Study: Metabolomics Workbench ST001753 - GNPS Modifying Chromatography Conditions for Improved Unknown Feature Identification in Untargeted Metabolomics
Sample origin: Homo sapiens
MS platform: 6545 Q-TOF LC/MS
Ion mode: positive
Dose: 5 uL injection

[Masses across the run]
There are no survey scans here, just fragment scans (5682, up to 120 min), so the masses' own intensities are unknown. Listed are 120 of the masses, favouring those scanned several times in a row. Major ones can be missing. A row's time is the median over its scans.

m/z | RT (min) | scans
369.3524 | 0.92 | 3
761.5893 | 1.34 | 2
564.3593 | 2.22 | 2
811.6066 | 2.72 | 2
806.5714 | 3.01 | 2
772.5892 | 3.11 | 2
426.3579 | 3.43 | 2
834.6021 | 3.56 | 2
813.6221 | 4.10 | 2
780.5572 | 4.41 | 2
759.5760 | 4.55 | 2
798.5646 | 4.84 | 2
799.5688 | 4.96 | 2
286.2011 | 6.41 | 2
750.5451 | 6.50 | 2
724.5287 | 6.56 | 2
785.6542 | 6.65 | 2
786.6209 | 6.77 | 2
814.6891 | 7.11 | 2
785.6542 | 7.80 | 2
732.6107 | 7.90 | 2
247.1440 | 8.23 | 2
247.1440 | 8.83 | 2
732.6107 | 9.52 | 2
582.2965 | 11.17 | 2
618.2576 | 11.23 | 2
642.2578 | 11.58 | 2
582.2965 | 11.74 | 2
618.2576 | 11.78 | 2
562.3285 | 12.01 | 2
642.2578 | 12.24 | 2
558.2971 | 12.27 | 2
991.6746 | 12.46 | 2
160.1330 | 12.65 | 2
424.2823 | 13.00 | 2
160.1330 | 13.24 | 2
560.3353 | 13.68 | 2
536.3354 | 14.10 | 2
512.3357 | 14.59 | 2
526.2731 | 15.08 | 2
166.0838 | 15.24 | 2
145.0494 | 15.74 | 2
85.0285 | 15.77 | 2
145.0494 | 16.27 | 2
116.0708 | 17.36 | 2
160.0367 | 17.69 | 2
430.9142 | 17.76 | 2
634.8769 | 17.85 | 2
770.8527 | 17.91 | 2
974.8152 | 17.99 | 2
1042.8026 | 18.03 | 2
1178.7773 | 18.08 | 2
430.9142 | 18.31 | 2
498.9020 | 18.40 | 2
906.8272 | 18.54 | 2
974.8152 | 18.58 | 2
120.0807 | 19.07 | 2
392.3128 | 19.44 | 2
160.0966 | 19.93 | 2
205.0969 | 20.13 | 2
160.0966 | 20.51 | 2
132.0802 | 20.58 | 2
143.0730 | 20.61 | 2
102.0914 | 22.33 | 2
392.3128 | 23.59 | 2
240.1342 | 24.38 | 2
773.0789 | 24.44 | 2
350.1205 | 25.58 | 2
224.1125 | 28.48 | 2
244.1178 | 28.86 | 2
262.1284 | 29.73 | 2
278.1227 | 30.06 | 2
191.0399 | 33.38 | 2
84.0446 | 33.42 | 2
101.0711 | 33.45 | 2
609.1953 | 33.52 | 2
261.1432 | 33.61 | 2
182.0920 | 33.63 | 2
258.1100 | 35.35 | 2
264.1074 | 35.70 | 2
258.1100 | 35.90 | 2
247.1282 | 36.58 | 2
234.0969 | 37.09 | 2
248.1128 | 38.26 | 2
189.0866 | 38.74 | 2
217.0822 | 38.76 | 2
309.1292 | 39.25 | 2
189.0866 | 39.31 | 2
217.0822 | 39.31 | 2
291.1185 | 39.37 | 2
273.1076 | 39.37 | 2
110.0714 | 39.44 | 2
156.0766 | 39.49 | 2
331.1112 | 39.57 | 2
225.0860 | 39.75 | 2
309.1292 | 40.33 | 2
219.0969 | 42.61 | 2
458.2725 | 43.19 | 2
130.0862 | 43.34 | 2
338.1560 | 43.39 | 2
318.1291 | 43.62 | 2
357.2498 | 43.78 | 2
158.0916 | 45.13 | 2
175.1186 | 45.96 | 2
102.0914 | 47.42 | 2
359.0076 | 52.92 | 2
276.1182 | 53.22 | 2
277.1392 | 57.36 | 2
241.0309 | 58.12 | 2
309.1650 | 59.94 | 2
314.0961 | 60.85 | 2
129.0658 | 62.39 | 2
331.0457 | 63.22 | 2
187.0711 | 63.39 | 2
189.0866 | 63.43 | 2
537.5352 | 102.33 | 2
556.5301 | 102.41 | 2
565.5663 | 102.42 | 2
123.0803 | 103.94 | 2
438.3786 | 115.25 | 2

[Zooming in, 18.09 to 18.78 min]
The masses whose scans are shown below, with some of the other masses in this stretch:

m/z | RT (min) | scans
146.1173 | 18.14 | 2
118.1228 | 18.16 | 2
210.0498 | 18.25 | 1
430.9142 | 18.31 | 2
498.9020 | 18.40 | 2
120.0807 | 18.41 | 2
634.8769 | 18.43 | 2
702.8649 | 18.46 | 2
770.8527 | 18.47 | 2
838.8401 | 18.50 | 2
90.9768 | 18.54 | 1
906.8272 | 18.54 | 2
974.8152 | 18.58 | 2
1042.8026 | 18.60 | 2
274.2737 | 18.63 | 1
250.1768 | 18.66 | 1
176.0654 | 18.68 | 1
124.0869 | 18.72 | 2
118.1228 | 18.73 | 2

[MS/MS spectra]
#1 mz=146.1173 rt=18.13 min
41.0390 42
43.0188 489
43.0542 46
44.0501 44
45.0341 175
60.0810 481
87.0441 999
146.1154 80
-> Ion C7H16NO2+, likely [M]+ of C7H16NO2; structure open.
Candidates for C7H16NO2 [M]+, with the chance of each: Deoxycarnitine, C[N+](C)(C)CCCC(=O)O: 0.50; Acetylcholine, CC(=O)OCC[N+](C)(C)C: 0.10; something else: 0.40
Peaks: 87.0441: C4H7O2+ loss of C3H9N; 60.0810: C3H10N+ loss of C4H6O2; 45.0341: C2H5O+ loss of C5H11NO; 44.0501: C2H6N+ loss of C5H10O2; 43.0542: C3H7+ loss of C4H9NO2; 43.0188: C2H3O+ loss of C5H13NO; 41.0390: C3H5+ loss of C4H11NO2

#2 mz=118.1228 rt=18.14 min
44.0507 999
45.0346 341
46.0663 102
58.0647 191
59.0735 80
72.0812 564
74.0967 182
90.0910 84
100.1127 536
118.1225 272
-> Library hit: N,N-Diethylethanolamine; C6H15NO; [M+H]+; CCN(CC)CCO. (Organonitrogen compounds).
Peaks: 118.1225: precursor; 100.1127: C6H14N+ loss of H2O; 74.0967: C4H12N+ loss of C2H4O; 72.0812: C4H10N+ loss of C2H6O; 58.0647: C3H8N+ loss of C3H8O

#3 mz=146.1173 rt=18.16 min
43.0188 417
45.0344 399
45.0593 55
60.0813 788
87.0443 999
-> Ion C7H16NO2+, likely [M]+ of C7H16NO2; structure open.
Candidates for C7H16NO2 [M]+, with the chance of each: Deoxycarnitine, C[N+](C)(C)CCCC(=O)O: 0.50; Acetylcholine, CC(=O)OCC[N+](C)(C)C: 0.10; something else: 0.40
Peaks: 87.0443: C4H7O2+ loss of C3H9N; 60.0813: C3H10N+ loss of C4H6O2; 45.0344: C2H5O+ loss of C5H11NO; 43.0188: C2H3O+ loss of C5H13NO

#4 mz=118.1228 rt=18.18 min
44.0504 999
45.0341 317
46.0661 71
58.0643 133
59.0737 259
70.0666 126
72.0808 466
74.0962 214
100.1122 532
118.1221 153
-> Putatively N,N-Diethylethanolamine (C6H15NO, [M+H]+): CCN(CC)CCO. Belongs to Organonitrogen compounds.
Peaks: 118.1221: precursor; 100.1122: C6H14N+ loss of H2O; 74.0962: C4H12N+ loss of C2H4O; 72.0808: C4H10N+ loss of C2H6O; 58.0643: C3H8N+ loss of C3H8O; 46.0661: C2H8N+ loss of C4H8O; 45.0341: C2H5O+ loss of C4H11N; 44.0504: C2H6N+ loss of C4H10O

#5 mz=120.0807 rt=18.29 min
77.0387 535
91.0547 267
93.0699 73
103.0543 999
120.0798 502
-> Ion formula C8H10N+; adduct and structure open.
Peaks: 120.0798: precursor; 103.0543: C8H7+ loss of NH3; 93.0699: C7H9+ loss of HCN; 91.0547: C7H7+ loss of CH3N; 77.0387: C6H5+ loss of C2H5N

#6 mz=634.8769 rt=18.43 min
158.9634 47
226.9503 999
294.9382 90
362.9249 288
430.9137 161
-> Reads as salt cluster ion.

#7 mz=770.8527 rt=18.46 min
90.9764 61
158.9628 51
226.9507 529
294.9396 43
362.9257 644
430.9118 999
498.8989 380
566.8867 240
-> Reads as salt cluster ion.

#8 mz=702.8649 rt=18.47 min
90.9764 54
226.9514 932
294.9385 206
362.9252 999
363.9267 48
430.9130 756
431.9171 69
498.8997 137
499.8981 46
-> Reads as salt cluster ion.

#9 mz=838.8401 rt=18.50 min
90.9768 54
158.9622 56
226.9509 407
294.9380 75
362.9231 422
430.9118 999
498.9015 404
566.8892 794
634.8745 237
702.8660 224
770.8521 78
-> Reads as salt cluster ion.

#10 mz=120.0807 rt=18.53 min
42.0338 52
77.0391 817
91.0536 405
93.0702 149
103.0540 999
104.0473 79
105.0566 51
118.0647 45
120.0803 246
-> Ion formula C8H10N+; adduct and structure open.
Peaks: 120.0803: precursor; 103.0540: C8H7+ loss of NH3; 93.0702: C7H9+ loss of HCN; 91.0536: C7H7+ loss of CH3N; 77.0391: C6H5+ loss of C2H5N; 42.0338: C2H4N+ loss of C6H6

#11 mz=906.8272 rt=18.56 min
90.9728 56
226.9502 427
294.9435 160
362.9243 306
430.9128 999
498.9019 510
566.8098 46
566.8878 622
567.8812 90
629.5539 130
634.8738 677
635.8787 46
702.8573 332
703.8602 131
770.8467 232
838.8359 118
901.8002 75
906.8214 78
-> Reads as salt cluster ion.

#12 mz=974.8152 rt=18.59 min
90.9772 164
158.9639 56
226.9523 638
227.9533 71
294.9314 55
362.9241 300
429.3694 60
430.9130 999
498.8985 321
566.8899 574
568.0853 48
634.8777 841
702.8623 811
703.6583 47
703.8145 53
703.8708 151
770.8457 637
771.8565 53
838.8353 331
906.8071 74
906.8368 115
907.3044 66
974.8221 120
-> Reads as salt cluster ion.

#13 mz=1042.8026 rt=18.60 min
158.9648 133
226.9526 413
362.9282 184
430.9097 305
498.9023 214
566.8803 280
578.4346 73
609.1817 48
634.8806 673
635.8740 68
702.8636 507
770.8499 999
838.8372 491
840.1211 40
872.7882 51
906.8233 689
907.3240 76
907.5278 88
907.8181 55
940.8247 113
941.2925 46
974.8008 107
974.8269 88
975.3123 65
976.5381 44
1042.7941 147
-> Reads as salt cluster ion.

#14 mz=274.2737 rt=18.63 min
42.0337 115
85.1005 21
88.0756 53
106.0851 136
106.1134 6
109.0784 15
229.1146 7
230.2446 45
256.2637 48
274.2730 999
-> Lauryldiethanolamine, CCCCCCCCCCCCN(CCO)CCO or a close isomer (C16H35NO2, [M+H]+). Class: Organonitrogen compounds.
Peaks: 274.2730: precursor; 256.2637: C16H34NO+ loss of H2O; 106.0851: C4H12NO2+ loss of C12H24; 88.0756: C4H10NO+ loss of C12H26O; 85.1005: C6H13+ loss of C10H23NO2; 42.0337: C2H4N+

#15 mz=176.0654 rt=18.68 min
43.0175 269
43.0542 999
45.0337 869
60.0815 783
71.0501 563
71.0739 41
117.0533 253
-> By mass alone: 45.0337 C2H5O+, 43.0175 C2H3O+.

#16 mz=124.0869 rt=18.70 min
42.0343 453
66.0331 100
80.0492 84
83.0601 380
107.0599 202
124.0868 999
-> Ion formula C6H10N3+; adduct and structure open.
Peaks: 124.0868: precursor; 107.0599: C6H7N2+ loss of NH3; 83.0601: C4H7N2+ loss of C2H3N; 80.0492: C5H6N+ loss of CH4N2; 66.0331: C4H4N+ loss of C2H6N2; 42.0343: C2H4N+ loss of C4H6N2

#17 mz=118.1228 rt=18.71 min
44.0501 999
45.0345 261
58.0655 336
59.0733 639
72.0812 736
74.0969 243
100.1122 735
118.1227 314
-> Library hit: N,N-Diethylethanolamine; C6H15NO; [M+H]+; CCN(CC)CCO. Class: Organic nitrogen compounds > Organonitrogen compounds.
Peaks: 118.1227: precursor; 100.1122: C6H14N+ loss of H2O; 74.0969: C4H12N+ loss of C2H4O; 72.0812: C4H10N+ loss of C2H6O; 58.0655: C3H8N+ loss of C3H8O; 44.0501: C2H6N+ loss of C4H10O

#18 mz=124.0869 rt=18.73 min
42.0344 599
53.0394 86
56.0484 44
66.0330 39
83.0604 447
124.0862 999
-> Ion formula C6H10N3+; adduct and structure open.
Peaks: 124.0862: precursor; 83.0604: C4H7N2+ loss of C2H3N; 66.0330: C4H4N+ loss of C2H6N2; 56.0484: C3H6N+ loss of C3H4N2; 53.0394: C4H5+ loss of C2H5N3; 42.0344: C2H4N+ loss of C4H6N2

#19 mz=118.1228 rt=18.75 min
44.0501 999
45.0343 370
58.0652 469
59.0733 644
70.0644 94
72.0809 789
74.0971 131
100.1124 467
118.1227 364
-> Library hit: N,N-Diethylethanolamine; C6H15NO; [M+H]+; CCN(CC)CCO. Belongs to Organic nitrogen compounds > Organonitrogen compounds.
Peaks: 118.1227: precursor; 100.1124: C6H14N+ loss of H2O; 74.0971: C4H12N+ loss of C2H4O; 72.0809: C4H10N+ loss of C2H6O; 70.0644: C4H8N+; 58.0652: C3H8N+ loss of C3H8O; 45.0343: C2H5O+ loss of C4H11N; 44.0501: C2H6N+ loss of C4H10O

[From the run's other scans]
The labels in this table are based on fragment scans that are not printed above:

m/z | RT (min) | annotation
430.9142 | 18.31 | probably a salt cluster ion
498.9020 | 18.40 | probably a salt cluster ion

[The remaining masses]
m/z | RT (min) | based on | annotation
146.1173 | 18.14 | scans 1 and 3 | probably C7H16NO2 [M]+
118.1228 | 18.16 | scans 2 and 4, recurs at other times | putatively N,N-Diethylethanolamine, C6H15NO [M+H]+, usually a lab contaminant (perhaps background, or a peak's tail)
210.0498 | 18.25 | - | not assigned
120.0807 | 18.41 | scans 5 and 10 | C8H10N+
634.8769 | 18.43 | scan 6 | probably a salt cluster ion
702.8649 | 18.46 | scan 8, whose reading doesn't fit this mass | not assigned
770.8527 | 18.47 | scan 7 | probably a salt cluster ion
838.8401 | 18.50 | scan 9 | probably a salt cluster ion
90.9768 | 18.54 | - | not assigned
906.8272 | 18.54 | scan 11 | probably a salt cluster ion
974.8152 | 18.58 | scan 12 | probably a salt cluster ion
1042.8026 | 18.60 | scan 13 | probably a salt cluster ion
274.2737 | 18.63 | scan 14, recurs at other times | Lauryldiethanolamine or an isomer, C16H35NO2 [M+H]+, usually a lab contaminant (perhaps background, or a peak's tail)
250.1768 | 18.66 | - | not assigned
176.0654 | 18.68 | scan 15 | not assigned
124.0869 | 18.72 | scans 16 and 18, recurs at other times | C6H10N3+ (perhaps background, or a peak's tail)
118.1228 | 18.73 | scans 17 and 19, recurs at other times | putatively N,N-Diethylethanolamine, C6H15NO [M+H]+, usually a lab contaminant (perhaps background, or a peak's tail)